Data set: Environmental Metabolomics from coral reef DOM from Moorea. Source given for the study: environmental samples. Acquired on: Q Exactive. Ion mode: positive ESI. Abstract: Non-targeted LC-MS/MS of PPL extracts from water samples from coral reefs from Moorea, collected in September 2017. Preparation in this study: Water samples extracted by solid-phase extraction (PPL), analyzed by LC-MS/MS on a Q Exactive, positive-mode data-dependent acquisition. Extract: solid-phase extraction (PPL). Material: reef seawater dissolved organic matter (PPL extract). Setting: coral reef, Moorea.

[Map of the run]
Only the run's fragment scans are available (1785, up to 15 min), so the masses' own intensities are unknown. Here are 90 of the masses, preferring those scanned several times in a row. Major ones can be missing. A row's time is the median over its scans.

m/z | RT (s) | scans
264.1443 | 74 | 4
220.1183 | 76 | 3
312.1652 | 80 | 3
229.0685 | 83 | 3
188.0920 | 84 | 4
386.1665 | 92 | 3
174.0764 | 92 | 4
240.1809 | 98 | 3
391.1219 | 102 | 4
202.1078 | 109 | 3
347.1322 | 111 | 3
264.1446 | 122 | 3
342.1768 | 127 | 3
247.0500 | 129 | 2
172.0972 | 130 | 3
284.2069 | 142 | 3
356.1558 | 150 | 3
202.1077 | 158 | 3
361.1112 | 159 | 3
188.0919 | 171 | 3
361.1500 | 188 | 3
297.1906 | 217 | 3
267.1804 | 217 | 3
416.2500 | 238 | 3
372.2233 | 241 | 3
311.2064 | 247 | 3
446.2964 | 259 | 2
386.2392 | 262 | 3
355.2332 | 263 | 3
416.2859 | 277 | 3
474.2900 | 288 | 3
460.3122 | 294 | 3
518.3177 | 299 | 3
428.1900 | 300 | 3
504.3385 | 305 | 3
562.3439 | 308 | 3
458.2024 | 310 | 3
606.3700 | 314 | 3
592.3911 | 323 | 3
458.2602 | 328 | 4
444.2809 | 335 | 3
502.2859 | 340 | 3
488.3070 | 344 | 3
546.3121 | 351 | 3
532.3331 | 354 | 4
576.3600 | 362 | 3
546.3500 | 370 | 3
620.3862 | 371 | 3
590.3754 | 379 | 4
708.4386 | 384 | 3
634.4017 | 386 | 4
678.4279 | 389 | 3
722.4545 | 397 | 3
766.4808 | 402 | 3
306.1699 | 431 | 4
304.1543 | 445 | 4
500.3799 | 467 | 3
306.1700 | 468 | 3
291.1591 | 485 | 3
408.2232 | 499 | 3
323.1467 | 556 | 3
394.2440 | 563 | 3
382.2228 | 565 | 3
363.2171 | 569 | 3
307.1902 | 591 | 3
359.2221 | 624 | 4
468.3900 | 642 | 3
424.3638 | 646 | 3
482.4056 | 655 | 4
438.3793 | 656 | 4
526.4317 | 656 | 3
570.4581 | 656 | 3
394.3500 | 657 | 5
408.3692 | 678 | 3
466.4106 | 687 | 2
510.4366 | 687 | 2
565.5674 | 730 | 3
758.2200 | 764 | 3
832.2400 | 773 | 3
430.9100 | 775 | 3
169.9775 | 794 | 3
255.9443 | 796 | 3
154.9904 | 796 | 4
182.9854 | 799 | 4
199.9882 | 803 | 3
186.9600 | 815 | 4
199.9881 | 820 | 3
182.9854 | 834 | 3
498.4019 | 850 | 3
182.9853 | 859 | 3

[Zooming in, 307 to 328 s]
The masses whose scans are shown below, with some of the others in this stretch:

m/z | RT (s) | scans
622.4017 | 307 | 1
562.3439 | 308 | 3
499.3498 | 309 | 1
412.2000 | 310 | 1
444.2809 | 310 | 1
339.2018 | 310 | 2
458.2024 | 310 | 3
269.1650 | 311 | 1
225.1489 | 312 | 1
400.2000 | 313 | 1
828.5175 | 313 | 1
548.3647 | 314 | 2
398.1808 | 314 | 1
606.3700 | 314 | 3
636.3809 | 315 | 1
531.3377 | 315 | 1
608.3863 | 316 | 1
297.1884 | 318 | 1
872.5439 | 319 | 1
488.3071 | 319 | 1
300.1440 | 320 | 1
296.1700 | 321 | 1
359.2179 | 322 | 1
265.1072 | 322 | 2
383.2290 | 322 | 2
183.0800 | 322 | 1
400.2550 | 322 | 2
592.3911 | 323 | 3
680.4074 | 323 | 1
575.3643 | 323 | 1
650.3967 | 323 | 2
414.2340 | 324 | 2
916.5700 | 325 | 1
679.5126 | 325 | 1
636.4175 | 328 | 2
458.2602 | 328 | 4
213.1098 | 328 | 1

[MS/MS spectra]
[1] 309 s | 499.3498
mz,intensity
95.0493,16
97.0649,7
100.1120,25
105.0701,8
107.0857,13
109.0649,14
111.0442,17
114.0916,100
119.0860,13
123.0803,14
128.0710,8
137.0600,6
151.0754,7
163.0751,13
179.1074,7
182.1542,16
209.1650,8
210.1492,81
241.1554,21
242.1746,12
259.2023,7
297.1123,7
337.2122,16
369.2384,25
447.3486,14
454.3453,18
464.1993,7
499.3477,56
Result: C25H47N4O6+; most likely C25H46N4O6 as [M+H]+. No structure assigned. A better scan would help confirm this.
Annotated peaks:
  95.0493 C6H7O+
  97.0649 C6H9O+
  100.1120 C6H14N+
  105.0701 C8H9+
  107.0857 C8H11+
  109.0649 C7H9O+
  111.0442 C6H7O2+
  114.0916 C6H12NO+
  119.0860 C9H11+
  123.0803 C8H11O+
  128.0710 C6H10NO2+
  137.0600 C8H9O2+
  151.0754 C9H11O2+
  163.0751 C10H11O2+
  179.1074 C11H15O2+
  182.1542 C11H20NO+
  209.1650 C12H21N2O+
  210.1492 C12H20NO2+
  241.1554 C12H21N2O3+
  242.1746 C13H24NO3+
  259.2023 C13H27N2O3+
  337.2122 C18H29N2O4+ (loss of C7H18N2O2)
  369.2384 C19H33N2O5+ (loss of C6H14N2O)
  499.3477 C25H47N4O6+ (precursor)
Structure candidates for C25H46N4O6 [M+H]+, most likely first:
  COC(=O)CCCCCNC(=O)CCCCC(=O)NCCCCCCNC(=O)CCCCC(N)=O (in silico): 10%
  other: 90%

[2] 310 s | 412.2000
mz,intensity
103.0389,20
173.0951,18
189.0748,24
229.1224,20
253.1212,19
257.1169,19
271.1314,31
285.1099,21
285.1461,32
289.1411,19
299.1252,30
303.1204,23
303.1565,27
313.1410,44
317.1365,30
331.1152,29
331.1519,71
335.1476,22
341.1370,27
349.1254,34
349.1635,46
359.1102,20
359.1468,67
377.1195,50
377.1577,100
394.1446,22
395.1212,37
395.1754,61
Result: Small ions: 103.0389 C4H7O3+.

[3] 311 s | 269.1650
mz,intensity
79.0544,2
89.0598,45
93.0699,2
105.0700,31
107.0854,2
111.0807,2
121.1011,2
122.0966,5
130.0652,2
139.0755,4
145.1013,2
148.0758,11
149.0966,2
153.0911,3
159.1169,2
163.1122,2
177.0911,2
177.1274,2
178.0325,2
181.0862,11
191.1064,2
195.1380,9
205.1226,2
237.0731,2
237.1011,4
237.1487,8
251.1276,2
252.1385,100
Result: C17H21N2O+; most likely C17H20N2O as [M+H]+. No structure assigned. A better scan would help confirm this.
Annotated peaks:
  105.0700 C8H9+ (loss of C9H12N2O)
  122.0966 C8H12N+ (loss of C9H9NO)
  148.0758 C9H10NO+ (loss of C8H11N)
  252.1385 C17H18NO+ (loss of NH3)
Structure candidates for C17H20N2O [M+H]+, most likely first:
  2-(2-aminoethyl)-N-(2-phenylethyl)benzamide, NCCc1ccccc1C(=O)NCCc1ccccc1: 29%
  2-[2-(aminomethyl)phenyl]-N-(2-phenylethyl)acetamide, NCc1ccccc1CC(=O)NCCc1ccccc1: 3%
  other: 68%

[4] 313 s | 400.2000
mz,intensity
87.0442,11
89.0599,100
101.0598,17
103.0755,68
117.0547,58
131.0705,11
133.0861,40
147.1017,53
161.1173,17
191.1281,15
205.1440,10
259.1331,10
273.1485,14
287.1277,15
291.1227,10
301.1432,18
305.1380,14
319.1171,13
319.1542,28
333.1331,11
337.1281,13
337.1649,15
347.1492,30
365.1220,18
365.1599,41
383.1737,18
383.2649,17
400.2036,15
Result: Neutral losses: NH3 to 383.1737. Small ions: 161.1173 C8H17O3+, 147.1017 C7H15O3+, 133.0861 C6H13O3+, 131.0705 C6H11O3+, 117.0547 C5H9O3+, 103.0755 C5H11O2+, 101.0598 C5H9O2+, 89.0599 C4H9O2+, 87.0442 C4H7O2+. Tentative formulas, best first: C19H31ClN3O4+, score 0.14.

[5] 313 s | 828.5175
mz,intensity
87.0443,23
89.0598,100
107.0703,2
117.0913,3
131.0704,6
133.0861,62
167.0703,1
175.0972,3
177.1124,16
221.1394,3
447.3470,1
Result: [M+NH4]+ of C36H74O19, probably OCCOCCOCCOCCOCCOCCOCCOCCOCCOCCOCCOCCOCCOCCOCCOCCOCCOCCO.
Annotated peaks:
  87.0443 C4H7O2+
  89.0598 C4H9O2+
  131.0704 C6H11O3+
  133.0861 C6H13O3+
  177.1124 C8H17O4+
Structure candidates for C36H74O19 [M+NH4]+, most likely first:
  OCCOCCOCCOCCOCCOCCOCCOCCOCCOCCOCCOCCOCCOCCOCCOCCOCCOCCO: 70%
  other: 30%

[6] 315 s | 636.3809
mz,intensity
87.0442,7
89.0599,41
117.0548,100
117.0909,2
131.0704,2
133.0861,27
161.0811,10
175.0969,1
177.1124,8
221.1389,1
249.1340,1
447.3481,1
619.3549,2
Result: [M+NH4]+ of C27H54O15, probably COC(=O)COCCOCCOCCOCCOCCOCCOCCOCCOCCOCCOCCOCCO.
Annotated peaks:
  87.0442 C4H7O2+
  89.0599 C4H9O2+
  117.0548 C5H9O3+
  133.0861 C6H13O3+
  161.0811 C7H13O4+
  177.1124 C8H17O4+
Structure candidates for C27H54O15 [M+NH4]+, most likely first:
  COC(=O)COCCOCCOCCOCCOCCOCCOCCOCCOCCOCCOCCOCCO: 74%
  O=C(O)CCOCCOCCOCCOCCOCCOCCOCCOCCOCCOCCOCCOCCO: 6%
  other: 20%

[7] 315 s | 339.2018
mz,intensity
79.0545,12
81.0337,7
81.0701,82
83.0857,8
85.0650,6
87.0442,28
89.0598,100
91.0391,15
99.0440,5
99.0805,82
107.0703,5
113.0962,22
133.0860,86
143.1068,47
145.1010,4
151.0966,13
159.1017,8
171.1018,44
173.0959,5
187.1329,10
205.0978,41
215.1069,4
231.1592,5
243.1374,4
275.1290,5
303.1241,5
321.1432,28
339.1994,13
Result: C15H31O8+; most likely C15H30O8 as [M+H]+. No structure assigned.
Annotated peaks:
  79.0545 C6H7+
  81.0337 C5H5O+
  81.0701 C6H9+
  83.0857 C6H11+
  85.0650 C5H9O+
  87.0442 C4H7O2+
  89.0598 C4H9O2+
  91.0391 C3H7O3+
  99.0440 C5H7O2+
  99.0805 C6H11O+
  107.0703 C4H11O3+
  113.0962 C7H13O+
  133.0860 C6H13O3+
  143.1068 C8H15O2+ (loss of C7H16O6)
  145.1010 C11H13+
  151.0966 C6H15O4+ (loss of C9H16O4)
  159.1017 C8H15O3+ (loss of C7H16O5)
  171.1018 C9H15O3+
  173.0959 C12H13O+
  187.1329 C10H19O3+ (loss of C5H12O5)
  231.1592 C12H23O4+ (loss of C3H8O4)
  339.1994 C15H31O8+ (precursor)

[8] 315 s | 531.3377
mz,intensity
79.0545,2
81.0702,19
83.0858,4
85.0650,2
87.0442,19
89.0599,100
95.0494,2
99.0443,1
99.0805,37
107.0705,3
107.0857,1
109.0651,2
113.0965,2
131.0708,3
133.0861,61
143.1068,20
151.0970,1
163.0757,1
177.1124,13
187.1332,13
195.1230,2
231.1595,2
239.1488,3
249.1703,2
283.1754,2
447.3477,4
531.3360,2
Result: C24H51O12+; most likely C24H50O12 as [M+H]+. No structure assigned. Class: Organooxygen compounds.
Annotated peaks:
  81.0702 C6H9+
  83.0858 C6H11+
  87.0442 C4H7O2+
  89.0599 C4H9O2+
  99.0805 C6H11O+
  133.0861 C6H13O3+
  143.1068 C8H15O2+
  177.1124 C8H17O4+
  187.1332 C10H19O3+
  531.3360 C24H51O12+ (precursor)
Structure candidates for C24H50O12 [M+H]+, most likely first:
  CCC(COCCOCCOCCO)(COCCOCCOCCO)COCCOCCOCCO: 12%
  OCCOCCOCCOCCOCCOCCCCC(O)COCCOCCOCCOCCO (in silico): 5%
  other: 83%

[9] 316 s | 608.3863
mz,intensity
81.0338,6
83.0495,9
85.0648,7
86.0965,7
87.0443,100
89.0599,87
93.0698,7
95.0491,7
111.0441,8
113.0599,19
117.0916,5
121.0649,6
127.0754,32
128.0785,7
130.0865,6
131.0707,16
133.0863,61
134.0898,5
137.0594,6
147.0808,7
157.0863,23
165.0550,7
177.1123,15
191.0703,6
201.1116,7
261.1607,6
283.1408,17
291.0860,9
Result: [M+NH4]+ of C26H54O14, probably HO-PEG13-OH, OCCOCCOCCOCCOCCOCCOCCOCCOCCOCCOCCOCCOCCO.
Annotated peaks:
  81.0338 C5H5O+
  83.0495 C5H7O+
  85.0648 C5H9O+
  87.0443 C4H7O2+
  89.0599 C4H9O2+
  93.0698 C7H9+
  95.0491 C6H7O+
  111.0441 C6H7O2+
  113.0599 C6H9O2+
  117.0916 C6H13O2+
  121.0649 C8H9O+
  127.0754 C7H11O2+
  131.0707 C6H11O3+
  133.0863 C6H13O3+
  137.0594 C8H9O2+
  147.0808 C10H11O+
  157.0863 C8H13O3+
  165.0550 C9H9O3+
  177.1123 C8H17O4+
  191.0703 C11H11O3+
  201.1116 C10H17O4+
  283.1408 C14H21NO5+•
  291.0860 C15H15O6+
Structure candidates for C26H54O14 [M+NH4]+, most likely first:
  HO-PEG13-OH, OCCOCCOCCOCCOCCOCCOCCOCCOCCOCCOCCOCCOCCO: 74%
  other: 26%

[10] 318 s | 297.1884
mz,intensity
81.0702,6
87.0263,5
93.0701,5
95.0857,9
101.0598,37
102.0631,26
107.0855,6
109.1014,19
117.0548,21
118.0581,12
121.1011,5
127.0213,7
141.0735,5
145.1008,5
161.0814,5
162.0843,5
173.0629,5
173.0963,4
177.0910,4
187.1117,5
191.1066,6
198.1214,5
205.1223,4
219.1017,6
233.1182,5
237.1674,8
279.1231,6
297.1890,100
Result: Neutral losses: C2H4O2 to 237.1674. Small ions: 121.1011 C9H13+, 109.1014 C8H13+, 107.0855 C8H11+, 101.0598 C5H9O2+, 95.0857 C7H11+, 93.0701 C7H9+, 81.0702 C6H9+.

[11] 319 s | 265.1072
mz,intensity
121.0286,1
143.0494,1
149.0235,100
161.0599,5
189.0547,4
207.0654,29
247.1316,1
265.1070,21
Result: The ion is C14H17O5+.
Annotated peaks:
  149.0235 C8H5O3+ (loss of C6H12O2)
  161.0599 C10H9O2+ (loss of C4H8O3)
  189.0547 C11H9O3+ (loss of C3H8O2)
  207.0654 C11H11O4+ (loss of C3H6O)
  265.1070 C14H17O5+ (precursor)

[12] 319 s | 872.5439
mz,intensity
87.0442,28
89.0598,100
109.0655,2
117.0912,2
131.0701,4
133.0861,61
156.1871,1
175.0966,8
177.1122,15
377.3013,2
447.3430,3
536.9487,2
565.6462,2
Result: [M+NH4]+ of C38H78O20, probably OCCOCCOCCOCCOCCOCCOCCOCCOCCOCCOCCOCCOCCOCCOCCOCCOCCOCCOCCO.
Annotated peaks:
  87.0442 C4H7O2+
  89.0598 C4H9O2+
  133.0861 C6H13O3+
  175.0966 C8H15O4+
  177.1122 C8H17O4+
Structure candidates for C38H78O20 [M+NH4]+, most likely first:
  OCCOCCOCCOCCOCCOCCOCCOCCOCCOCCOCCOCCOCCOCCOCCOCCOCCOCCOCCO: 73%
  other: 27%

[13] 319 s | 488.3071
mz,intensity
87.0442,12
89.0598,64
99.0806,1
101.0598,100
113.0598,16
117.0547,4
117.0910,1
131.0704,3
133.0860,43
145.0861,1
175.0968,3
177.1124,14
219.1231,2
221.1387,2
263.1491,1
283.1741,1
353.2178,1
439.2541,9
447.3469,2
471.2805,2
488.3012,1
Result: C21H46NO11+; most likely C21H42O11 as [M+NH4]+. No structure assigned.
Annotated peaks:
  87.0442 C4H7O2+
  89.0598 C4H9O2+
  101.0598 C5H9O2+
  113.0598 C6H9O2+
  133.0860 C6H13O3+
  177.1124 C8H17O4+
  439.2541 C20H39O10+
  488.3012 C21H46NO11+ (precursor)

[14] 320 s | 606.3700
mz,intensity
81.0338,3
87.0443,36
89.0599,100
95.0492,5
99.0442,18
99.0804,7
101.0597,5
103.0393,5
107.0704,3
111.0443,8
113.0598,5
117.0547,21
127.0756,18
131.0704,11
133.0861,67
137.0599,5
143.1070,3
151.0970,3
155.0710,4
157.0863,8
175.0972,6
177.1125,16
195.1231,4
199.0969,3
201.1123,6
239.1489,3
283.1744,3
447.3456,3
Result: C26H56NO14+; most likely C26H52O14 as [M+NH4]+. No structure assigned.
Annotated peaks:
  87.0443 C4H7O2+
  89.0599 C4H9O2+
  95.0492 C6H7O+
  99.0442 C5H7O2+
  99.0804 C6H11O+
  101.0597 C5H9O2+
  103.0393 C4H7O3+
  111.0443 C6H7O2+
  113.0598 C6H9O2+
  117.0547 C5H9O3+
  127.0756 C7H11O2+
  131.0704 C6H11O3+
  133.0861 C6H13O3+
  137.0599 C8H9O2+
  155.0710 C8H11O3+
  157.0863 C8H13O3+
  175.0972 C8H15O4+
  177.1125 C8H17O4+
  201.1123 C10H17O4+

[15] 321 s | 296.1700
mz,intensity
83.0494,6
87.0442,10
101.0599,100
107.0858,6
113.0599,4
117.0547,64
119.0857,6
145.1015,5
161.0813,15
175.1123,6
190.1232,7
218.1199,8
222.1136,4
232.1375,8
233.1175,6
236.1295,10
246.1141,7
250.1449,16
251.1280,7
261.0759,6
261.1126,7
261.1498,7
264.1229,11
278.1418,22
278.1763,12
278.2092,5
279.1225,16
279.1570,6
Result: C12H26NO7+; most likely C12H22O7 as [M+NH4]+. No structure assigned. A better scan would help confirm this.
Annotated peaks:
  83.0494 C5H7O+
  87.0442 C4H7O2+
  101.0599 C5H9O2+ (loss of C7H17NO5)
  107.0858 C8H11+
  117.0547 C5H9O3+ (loss of C7H17NO4)
  119.0857 C9H11+
  145.1015 C11H13+
  161.0813 C7H13O4+ (loss of C5H13NO3)

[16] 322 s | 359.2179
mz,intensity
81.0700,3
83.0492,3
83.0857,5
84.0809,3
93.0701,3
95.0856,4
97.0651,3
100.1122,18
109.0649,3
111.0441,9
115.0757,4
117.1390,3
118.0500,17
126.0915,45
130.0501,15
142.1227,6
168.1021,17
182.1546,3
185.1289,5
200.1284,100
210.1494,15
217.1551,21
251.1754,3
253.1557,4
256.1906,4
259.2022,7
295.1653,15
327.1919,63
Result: C17H31N2O6+; most likely C17H30N2O6 as [M+H]+. No structure assigned.
Annotated peaks:
  83.0857 C6H11+
  95.0856 C7H11+
  100.1122 C6H14N+
  111.0441 C6H7O2+
  115.0757 C6H11O2+
  118.0500 C4H8NO3+
  126.0915 C7H12NO+
  130.0501 C5H8NO3+
  142.1227 C8H16NO+
  168.1021 C9H14NO2+ (loss of C8H17NO4)
  185.1289 C9H17N2O2+ (loss of C8H14O4)
  200.1284 C10H18NO3+ (loss of C7H13NO3)
  210.1494 C12H20NO2+ (loss of C5H11NO4)
  217.1551 C10H21N2O3+ (loss of C7H10O3)
  253.1557 C13H21N2O3+ (loss of C4H10O3)
  259.2022 C13H27N2O3+ (loss of C4H4O3)
  295.1653 C15H23N2O4+
  327.1919 C16H27N2O5+ (loss of CH4O)

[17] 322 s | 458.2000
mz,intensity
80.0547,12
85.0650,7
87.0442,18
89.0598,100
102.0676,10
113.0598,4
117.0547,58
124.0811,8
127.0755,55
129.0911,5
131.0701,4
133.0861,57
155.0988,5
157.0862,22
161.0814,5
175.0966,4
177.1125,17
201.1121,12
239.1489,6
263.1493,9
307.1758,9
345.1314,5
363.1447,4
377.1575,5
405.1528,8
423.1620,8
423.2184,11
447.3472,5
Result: Small ions: 161.0814 C7H13O4+, 157.0862 C8H13O3+, 133.0861 C6H13O3+, 129.0911 C7H13O2+, 127.0755 C7H11O2+, 117.0547 C5H9O3+, 89.0598 C4H9O2+, 87.0442 C4H7O2+, 85.0650 C5H9O+. Tentative formulas, best first: C19H33NNaO10+, score 0.15.

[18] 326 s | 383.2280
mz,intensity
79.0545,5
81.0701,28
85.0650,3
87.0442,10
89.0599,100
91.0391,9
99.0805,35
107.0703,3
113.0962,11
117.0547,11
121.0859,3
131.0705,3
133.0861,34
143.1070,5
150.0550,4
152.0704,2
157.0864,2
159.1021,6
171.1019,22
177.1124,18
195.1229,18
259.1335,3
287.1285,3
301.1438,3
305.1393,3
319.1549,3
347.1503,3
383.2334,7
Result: C17H35O9+; most likely C17H34O9 as [M+H]+. No structure assigned. A better scan would help confirm this.
Annotated peaks:
  79.0545 C6H7+
  81.0701 C6H9+
  87.0442 C4H7O2+
  89.0599 C4H9O2+
  91.0391 C3H7O3+
  99.0805 C6H11O+
  113.0962 C7H13O+
  117.0547 C5H9O3+
  133.0861 C6H13O3+
  143.1070 C8H15O2+
  159.1021 C8H15O3+
  171.1019 C9H15O3+
  177.1124 C8H17O4+
  195.1229 C8H19O5+ (loss of C9H16O4)

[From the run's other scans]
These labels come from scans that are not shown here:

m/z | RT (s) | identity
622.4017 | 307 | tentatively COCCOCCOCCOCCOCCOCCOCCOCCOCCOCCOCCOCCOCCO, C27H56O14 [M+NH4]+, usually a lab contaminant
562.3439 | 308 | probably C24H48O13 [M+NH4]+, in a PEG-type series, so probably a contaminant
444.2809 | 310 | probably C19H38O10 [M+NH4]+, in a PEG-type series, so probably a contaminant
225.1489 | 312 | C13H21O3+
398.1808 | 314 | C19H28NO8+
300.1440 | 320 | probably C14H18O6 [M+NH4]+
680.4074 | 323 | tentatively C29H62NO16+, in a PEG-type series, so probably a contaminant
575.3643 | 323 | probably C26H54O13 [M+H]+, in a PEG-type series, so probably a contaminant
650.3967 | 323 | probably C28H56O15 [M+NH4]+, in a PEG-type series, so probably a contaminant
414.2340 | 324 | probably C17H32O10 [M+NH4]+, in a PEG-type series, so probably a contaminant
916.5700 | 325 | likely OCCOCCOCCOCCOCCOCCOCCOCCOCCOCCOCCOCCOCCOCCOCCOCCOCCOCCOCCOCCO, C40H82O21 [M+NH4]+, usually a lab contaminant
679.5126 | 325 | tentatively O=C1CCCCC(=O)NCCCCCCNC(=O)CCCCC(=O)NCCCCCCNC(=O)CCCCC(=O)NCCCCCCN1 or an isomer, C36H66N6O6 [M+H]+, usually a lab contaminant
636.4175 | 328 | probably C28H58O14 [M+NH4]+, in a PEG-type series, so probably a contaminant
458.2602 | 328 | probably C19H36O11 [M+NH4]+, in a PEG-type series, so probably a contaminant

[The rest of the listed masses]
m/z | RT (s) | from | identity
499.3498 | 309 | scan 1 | probably C25H46N4O6 [M+H]+
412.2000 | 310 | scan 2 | unassigned
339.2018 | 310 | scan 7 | probably C15H30O8 [M+H]+
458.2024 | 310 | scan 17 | unassigned
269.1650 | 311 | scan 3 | probably C17H20N2O [M+H]+
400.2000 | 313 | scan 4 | unassigned
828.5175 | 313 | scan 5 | likely OCCOCCOCCOCCOCCOCCOCCOCCOCCOCCOCCOCCOCCOCCOCCOCCOCCOCCO, C36H74O19 [M+NH4]+, usually a lab contaminant
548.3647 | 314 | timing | probably [M+NH4]+ of the molecule that gives 531.3377 (C24H50O12), in a PEG-type series, so probably a contaminant
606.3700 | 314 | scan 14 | probably C26H52O14 [M+NH4]+, in a PEG-type series, so probably a contaminant
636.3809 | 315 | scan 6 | likely COC(=O)COCCOCCOCCOCCOCCOCCOCCOCCOCCOCCOCCOCCO, C27H54O15 [M+NH4]+, usually a lab contaminant
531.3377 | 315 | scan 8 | probably C24H50O12 [M+H]+, in a PEG-type series, so probably a contaminant
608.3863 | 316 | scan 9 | likely HO-PEG13-OH, C26H54O14 [M+NH4]+, usually a lab contaminant
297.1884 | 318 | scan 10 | unassigned
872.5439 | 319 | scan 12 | likely OCCOCCOCCOCCOCCOCCOCCOCCOCCOCCOCCOCCOCCOCCOCCOCCOCCOCCOCCO, C38H78O20 [M+NH4]+, usually a lab contaminant
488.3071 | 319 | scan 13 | probably C21H42O11 [M+NH4]+, in a PEG-type series, so probably a contaminant
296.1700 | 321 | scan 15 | probably C12H22O7 [M+NH4]+
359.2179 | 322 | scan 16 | probably C17H30N2O6 [M+H]+
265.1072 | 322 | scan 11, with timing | probably [M+H-H2O]+ of the molecule that gives 300.1440 (C14H18O6)
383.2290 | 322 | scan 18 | probably C17H34O9 [M+H]+
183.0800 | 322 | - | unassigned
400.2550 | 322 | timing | probably [M+NH4]+ of the molecule that gives 383.2290 (C17H34O9)
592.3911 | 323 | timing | probably [M+NH4]+ of the molecule that gives 575.3643 (C26H54O13), in a PEG-type series, so probably a contaminant
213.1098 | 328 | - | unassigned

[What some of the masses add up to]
- At 315 s, 2 masses probably come from one molecule, C24H50O12, in a PEG-type series, so probably a contaminant: 531.3377 [M+H]+ and 548.3647 [M+NH4]+.
- At 320 s, 2 masses probably come from one molecule, C14H18O6: 300.1440 [M+NH4]+ and 265.1072 [M+H-H2O]+.
- At 322 s, 2 masses probably come from one molecule, C17H34O9: 383.2290 [M+H]+ and 400.2550 [M+NH4]+.
- At 323 s, 2 masses probably come from one molecule, C26H54O13, in a PEG-type series, so probably a contaminant: 575.3643 [M+H]+ and 592.3911 [M+NH4]+.